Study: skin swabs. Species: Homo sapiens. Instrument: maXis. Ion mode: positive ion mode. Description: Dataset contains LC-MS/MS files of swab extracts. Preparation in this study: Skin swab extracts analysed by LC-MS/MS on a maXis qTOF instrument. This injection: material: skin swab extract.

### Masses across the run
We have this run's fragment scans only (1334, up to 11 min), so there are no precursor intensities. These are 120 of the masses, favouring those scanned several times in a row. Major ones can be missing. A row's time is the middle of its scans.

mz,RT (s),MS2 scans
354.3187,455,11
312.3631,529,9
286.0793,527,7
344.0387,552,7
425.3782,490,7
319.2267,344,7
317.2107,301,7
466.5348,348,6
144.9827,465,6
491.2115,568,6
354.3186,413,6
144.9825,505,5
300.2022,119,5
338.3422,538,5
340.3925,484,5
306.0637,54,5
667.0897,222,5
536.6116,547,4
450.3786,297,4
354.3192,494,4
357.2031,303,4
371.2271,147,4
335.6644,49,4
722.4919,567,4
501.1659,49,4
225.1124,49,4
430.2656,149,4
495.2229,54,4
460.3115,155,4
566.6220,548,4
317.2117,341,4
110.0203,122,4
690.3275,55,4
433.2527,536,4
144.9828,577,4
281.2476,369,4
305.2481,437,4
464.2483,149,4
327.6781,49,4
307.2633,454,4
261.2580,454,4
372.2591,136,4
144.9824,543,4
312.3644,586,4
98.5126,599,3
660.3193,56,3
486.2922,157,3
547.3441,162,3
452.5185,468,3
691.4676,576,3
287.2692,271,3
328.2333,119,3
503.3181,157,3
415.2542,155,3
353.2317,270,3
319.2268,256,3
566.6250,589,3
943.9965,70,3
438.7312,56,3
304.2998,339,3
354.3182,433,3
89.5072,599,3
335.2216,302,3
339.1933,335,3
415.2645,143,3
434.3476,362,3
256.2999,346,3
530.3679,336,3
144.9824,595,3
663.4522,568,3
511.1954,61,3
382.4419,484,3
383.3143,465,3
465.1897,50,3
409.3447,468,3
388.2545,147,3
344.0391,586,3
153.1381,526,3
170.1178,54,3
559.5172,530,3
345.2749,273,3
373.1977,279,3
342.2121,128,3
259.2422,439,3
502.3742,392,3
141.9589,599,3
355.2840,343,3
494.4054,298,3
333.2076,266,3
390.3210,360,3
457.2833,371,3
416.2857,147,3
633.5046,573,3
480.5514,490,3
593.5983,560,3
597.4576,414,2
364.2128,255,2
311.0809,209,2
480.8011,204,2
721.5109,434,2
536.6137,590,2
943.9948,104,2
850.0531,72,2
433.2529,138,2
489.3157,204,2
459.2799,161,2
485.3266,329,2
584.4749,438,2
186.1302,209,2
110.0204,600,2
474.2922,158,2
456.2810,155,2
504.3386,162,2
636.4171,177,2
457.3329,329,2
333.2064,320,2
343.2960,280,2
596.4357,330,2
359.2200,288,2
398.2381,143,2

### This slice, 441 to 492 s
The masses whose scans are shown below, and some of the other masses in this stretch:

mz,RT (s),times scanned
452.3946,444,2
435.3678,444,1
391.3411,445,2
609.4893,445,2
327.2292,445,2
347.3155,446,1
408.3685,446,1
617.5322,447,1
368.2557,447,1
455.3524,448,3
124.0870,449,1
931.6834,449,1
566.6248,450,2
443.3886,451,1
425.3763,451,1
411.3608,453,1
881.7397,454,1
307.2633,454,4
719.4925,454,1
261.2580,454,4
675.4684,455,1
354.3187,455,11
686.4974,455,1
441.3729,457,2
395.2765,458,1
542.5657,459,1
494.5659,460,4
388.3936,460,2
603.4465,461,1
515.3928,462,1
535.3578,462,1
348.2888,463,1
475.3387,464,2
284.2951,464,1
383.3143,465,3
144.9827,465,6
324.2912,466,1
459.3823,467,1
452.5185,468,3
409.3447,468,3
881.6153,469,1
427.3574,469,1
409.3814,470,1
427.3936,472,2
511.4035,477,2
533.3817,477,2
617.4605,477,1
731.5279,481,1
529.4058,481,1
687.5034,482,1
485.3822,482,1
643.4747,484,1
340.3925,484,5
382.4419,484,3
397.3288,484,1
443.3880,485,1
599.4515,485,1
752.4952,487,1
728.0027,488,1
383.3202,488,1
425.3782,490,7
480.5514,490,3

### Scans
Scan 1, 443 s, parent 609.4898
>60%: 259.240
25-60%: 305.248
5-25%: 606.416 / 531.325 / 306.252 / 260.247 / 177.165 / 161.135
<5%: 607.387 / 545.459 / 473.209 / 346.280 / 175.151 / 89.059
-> Tentative composition C40H65O4+. A better scan would help confirm this.
Annotated peaks:
545.459 C35H61O4+ (C5H4 lost)
305.248 C20H33O2+
259.240 C19H31+
177.165 C13H21+

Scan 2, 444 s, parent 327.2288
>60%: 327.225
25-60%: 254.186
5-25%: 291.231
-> Tentative composition C20H32NaO2+. Another ion of the same compound would help confirm this.

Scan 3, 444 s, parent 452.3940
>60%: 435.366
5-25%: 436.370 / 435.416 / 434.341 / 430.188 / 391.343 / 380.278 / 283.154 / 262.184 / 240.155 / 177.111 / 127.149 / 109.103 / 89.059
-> Likely formula C24H50O6 ([M+NH4]+, ion C24H54NO6+). Likely class: Organooxygen compounds. A better scan would help confirm this.
Annotated peaks:
435.366 C24H51O6+ (NH3 lost)
391.343 C22H47O5+ (C2H7NO lost)
127.149 C9H19+
109.103 C8H13+
Ranked candidates for C24H50O6 [M+NH4]+:
CCCCCCCCCCCCCCOCCOCCOCCOCCOCCO: 0.47
something else: 0.53

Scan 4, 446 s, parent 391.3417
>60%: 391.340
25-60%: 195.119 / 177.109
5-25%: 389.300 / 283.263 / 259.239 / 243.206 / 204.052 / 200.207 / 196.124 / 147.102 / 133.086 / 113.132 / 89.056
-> Likely formula C22H46O5 ([M+H]+, ion C22H47O5+).

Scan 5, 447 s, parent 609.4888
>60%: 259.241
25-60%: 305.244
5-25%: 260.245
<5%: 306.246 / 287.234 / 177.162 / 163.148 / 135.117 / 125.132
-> Ion formula C40H65O4+; adduct and structure open.
Annotated peaks:
305.244 C20H33O2+
259.241 C19H31+
177.162 C13H21+

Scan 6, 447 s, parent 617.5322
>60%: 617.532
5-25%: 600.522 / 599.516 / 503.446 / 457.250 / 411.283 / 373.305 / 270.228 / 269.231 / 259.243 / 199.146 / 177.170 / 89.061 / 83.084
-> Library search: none. No formula scored well. Low-mass fragments fit 89.061 C4H9O2+, 83.084 C6H11+. Commonly read as 89.061 (polyethylene glycol unit), though other structures fit.

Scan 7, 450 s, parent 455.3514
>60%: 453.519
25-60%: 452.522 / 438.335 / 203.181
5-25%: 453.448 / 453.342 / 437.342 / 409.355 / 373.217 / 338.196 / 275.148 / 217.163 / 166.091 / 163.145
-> Tentative composition C30H47O3+. Much of the strong signal is not assigned to this ion.

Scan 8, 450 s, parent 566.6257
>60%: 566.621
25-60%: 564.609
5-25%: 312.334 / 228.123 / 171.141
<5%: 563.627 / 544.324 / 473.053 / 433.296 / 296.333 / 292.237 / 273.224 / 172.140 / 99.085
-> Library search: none. Formula candidates: C38H80NO+ 0.12.

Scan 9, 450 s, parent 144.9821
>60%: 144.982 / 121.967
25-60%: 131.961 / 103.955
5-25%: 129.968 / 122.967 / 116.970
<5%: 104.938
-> Reads as inorganic or metal-containing ion.

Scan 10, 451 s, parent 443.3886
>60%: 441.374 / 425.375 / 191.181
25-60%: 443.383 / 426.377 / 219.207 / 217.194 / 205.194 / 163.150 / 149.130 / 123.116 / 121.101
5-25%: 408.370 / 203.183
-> Ion formula C30H51O2+; adduct and structure open.
Annotated peaks:
443.383 precursor
425.375 C30H49O+ (H2O lost)
217.194 C16H25+
205.194 C15H25+
191.181 C14H23+
123.116 C9H15+
121.101 C9H13+

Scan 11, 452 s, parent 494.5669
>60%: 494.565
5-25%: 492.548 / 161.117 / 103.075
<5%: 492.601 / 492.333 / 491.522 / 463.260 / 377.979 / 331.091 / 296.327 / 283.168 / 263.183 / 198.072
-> Tentative composition C34H72N+. A better scan would help confirm this.

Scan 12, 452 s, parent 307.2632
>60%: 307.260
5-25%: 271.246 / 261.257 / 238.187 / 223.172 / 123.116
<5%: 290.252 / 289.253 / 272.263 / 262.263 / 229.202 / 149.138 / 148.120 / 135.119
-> Tentative composition C20H35O2+.

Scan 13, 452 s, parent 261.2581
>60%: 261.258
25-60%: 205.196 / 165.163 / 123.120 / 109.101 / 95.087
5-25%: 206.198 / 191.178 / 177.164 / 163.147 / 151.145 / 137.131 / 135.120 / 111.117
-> Ion formula C19H33+; adduct and structure open.
Annotated peaks:
261.258 precursor
205.196 C15H25+ (C4H8 lost)
191.178 C14H23+ (C5H10 lost)
177.164 C13H21+ (C6H12 lost)
165.163 C12H21+ (C7H12 lost)
163.147 C12H19+ (C7H14 lost)
137.131 C10H17+
111.117 C8H15+
109.101 C8H13+
95.087 C7H11+

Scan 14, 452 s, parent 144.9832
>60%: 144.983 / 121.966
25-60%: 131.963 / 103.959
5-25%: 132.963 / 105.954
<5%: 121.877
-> Likely chromium adduct ion: CrC2H7NO3+.

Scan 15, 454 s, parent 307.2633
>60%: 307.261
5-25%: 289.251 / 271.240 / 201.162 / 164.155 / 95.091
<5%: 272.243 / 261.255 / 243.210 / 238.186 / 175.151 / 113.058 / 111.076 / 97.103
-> Ion formula C20H35O2+; adduct and structure open.
Annotated peaks:
307.261 precursor
289.251 C20H33O+ (H2O lost)
271.240 C20H31+ (2 H2O lost)
261.255 C19H33+ (CH2O2 lost)
243.210 C18H27+
113.058 C6H9O2+
97.103 C7H13+
Ranked candidates for C20H34O2 [M+H]+:
mestanolone m, CC12CCC(O)CC1CCC1C2CCC2(C)C1CCC2(C)O: 0.07
Mulinol, CC(C)C1CCC2C3C=CC(C)(O)CCC3(C)CCC12CO: 0.05
something else: 0.88

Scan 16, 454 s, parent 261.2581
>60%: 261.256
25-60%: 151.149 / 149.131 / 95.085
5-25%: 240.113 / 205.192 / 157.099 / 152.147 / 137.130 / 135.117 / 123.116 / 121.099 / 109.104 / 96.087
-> Tentative composition C19H33+.

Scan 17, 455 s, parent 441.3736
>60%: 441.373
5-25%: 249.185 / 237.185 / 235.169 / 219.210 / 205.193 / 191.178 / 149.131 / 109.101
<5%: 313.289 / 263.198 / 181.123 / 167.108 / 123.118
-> Ion formula C30H49O2+; adduct and structure open. Possibly formed in the source.
Annotated peaks:
441.373 precursor
313.289 C23H37+
263.198 C17H27O2+
249.185 C16H25O2+
237.185 C15H25O2+
235.169 C15H23O2+
219.210 C16H27+
205.193 C15H25+
191.178 C14H23+
181.123 C11H17O2+
167.108 C10H15O2+
149.131 C11H17+
123.118 C9H15+
109.101 C8H13+

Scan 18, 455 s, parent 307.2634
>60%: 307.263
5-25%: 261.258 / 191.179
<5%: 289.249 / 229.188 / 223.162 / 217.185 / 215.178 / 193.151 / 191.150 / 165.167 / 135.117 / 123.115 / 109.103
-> Ion formula C20H35O2+; adduct and structure open.

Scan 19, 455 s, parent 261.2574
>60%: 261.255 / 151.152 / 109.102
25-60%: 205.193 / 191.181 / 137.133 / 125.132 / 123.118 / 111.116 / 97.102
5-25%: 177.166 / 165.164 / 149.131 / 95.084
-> Ion formula C19H33+; adduct and structure open.
Annotated peaks:
261.255 precursor
205.193 C15H25+ (C4H8 lost)
191.181 C14H23+ (C5H10 lost)
165.164 C12H21+ (C7H12 lost)
149.131 C11H17+
137.133 C10H17+
125.132 C9H17+
123.118 C9H15+
111.116 C8H15+
109.102 C8H13+
97.102 C7H13+
95.084 C7H11+

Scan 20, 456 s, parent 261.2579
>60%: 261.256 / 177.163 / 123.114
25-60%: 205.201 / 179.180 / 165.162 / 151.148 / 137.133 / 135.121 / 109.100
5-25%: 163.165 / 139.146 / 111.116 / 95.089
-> Ion formula C19H33+; adduct and structure open.
Annotated peaks:
261.256 precursor
179.180 C13H23+ (C6H10 lost)
177.163 C13H21+ (C6H12 lost)
165.162 C12H21+ (C7H12 lost)
151.148 C11H19+
139.146 C10H19+
137.133 C10H17+
111.116 C8H15+
109.100 C8H13+

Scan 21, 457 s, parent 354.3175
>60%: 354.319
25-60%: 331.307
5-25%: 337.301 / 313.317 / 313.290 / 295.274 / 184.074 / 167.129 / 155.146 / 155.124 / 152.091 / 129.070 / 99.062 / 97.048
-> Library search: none. No formula scored well.

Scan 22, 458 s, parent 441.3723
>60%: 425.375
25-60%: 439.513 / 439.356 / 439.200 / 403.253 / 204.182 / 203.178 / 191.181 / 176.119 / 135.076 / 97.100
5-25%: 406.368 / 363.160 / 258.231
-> Tentative composition C30H49O2+. Much of the strong signal is not assigned to this ion.

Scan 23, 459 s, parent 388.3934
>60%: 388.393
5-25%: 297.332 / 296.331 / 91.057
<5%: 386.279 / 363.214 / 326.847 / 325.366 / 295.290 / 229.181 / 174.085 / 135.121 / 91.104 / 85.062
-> [M]+ of C27H50N; probably N-Benzyldimethylstearyl ammonium, CCCCCCCCCCCCCCCCCC[N+](C)(C)Cc1ccccc1 or a near isomer. A better scan would help confirm this.
Annotated peaks:
388.393 precursor
296.331 C20H42N+ (C7H8 lost)

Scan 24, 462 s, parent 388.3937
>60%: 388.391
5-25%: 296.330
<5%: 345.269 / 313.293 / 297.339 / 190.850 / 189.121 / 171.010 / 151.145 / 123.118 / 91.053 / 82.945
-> N-Benzyldimethylstearyl ammonium, CCCCCCCCCCCCCCCCCC[N+](C)(C)Cc1ccccc1 or a close isomer (C27H50N, [M]+). Likely class: Benzene and substituted derivatives.
Annotated peaks:
388.391 precursor
296.330 C20H42N+ (C7H8 lost)
123.118 C9H15+
91.053 C7H7+

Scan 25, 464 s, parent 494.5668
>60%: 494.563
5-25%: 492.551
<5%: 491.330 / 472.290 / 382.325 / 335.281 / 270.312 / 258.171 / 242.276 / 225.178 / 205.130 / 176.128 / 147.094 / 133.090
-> Tentative composition C34H72N+. A better scan would help confirm this.

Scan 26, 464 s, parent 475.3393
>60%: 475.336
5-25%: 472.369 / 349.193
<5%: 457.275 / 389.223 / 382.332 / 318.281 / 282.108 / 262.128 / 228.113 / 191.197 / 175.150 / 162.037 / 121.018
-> Tentative composition C27H48NaO5+. Another ion of the same compound would help confirm this.

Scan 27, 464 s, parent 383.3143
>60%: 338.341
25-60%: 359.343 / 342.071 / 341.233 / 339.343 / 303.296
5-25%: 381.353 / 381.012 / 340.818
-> Ion formula C21H44NaO4+; adduct and structure open. Another ion of the same compound would help confirm this.

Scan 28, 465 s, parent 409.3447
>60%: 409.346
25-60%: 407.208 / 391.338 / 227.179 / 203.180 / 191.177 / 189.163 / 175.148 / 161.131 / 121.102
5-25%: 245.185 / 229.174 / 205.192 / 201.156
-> Tentative composition C29H45O+.
Annotated peaks:
409.346 precursor
391.338 C29H43+ (H2O lost)
227.179 C17H23+
203.180 C15H23+
191.177 C14H23+
189.163 C14H21+
175.148 C13H19+
161.131 C12H17+
121.102 C9H13+

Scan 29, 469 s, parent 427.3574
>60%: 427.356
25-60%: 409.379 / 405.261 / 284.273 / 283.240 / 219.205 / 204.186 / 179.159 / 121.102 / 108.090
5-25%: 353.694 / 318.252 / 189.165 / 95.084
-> Tentative composition C29H47O2+.

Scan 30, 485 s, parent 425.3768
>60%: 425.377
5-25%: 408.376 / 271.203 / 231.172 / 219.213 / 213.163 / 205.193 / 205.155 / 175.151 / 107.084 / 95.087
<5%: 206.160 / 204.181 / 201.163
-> Ion formula C30H49O+; adduct and structure open.
Annotated peaks:
425.377 precursor
271.203 C19H27O+
231.172 C16H23O+
219.213 C16H27+
213.163 C16H21+
205.193 C15H25+
201.163 C15H21+
107.084 C8H11+
95.087 C7H11+

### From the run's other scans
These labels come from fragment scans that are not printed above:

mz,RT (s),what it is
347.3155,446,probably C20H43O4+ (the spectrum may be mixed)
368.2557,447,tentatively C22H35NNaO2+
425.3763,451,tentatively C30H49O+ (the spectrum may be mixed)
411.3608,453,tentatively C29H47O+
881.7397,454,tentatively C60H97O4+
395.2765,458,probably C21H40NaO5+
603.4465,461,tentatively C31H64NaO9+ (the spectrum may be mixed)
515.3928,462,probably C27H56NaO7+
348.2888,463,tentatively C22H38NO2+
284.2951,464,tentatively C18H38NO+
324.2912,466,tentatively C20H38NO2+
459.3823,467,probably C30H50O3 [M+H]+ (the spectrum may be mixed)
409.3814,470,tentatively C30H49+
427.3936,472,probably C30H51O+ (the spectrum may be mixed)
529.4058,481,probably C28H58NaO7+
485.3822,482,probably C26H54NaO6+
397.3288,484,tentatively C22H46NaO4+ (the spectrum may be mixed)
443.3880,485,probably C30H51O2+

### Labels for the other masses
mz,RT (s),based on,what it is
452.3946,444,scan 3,"probably C24H50O6 [M+NH4]+, in a PEG-type series, so probably a contaminant"
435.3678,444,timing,"probably [M+H]+ of the molecule that gives 452.3946 (C24H50O6), in a PEG-type series, so probably a contaminant"
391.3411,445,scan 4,probably C22H46O5 [M+H]+
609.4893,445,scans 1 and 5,tentatively C40H65O4+
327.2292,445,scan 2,tentatively C20H32NaO2+
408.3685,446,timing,probably [M+NH4]+ of the molecule that gives 391.3411 (C22H46O5)
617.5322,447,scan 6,no label
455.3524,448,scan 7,tentatively C30H47O3+ (the spectrum may be mixed)
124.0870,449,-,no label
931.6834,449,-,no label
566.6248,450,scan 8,no label
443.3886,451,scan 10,C30H51O2+
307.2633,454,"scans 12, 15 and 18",tentatively C20H35O2+
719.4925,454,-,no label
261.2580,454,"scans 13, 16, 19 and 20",C19H33+
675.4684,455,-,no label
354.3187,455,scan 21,no label
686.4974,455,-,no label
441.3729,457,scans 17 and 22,C30H49O2+
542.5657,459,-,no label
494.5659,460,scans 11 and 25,tentatively C34H72N+
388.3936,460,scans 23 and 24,"likely N-Benzyldimethylstearyl ammonium or an isomer, C27H50N [M]+, usually a lab contaminant"
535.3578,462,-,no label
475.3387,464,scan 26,tentatively C27H48NaO5+
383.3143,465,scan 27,probably C21H44NaO4+
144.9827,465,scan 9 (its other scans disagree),probably an inorganic or metal-containing ion
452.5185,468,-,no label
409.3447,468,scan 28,tentatively C29H45O+
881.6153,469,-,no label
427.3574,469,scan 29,tentatively C29H47O2+
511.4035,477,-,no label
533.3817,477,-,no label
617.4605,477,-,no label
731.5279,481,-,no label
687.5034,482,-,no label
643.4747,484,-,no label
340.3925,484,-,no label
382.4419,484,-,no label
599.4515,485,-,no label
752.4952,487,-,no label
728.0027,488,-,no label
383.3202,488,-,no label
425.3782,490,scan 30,C30H49O+
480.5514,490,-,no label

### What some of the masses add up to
- At 444 s, 2 masses probably come from one molecule, C24H50O6, in a PEG-type series, so probably a contaminant: 452.3946 [M+NH4]+ and 435.3678 [M+H]+.
- At 445 s, 2 masses probably come from one molecule, C22H46O5: 391.3411 [M+H]+ and 408.3685 [M+NH4]+.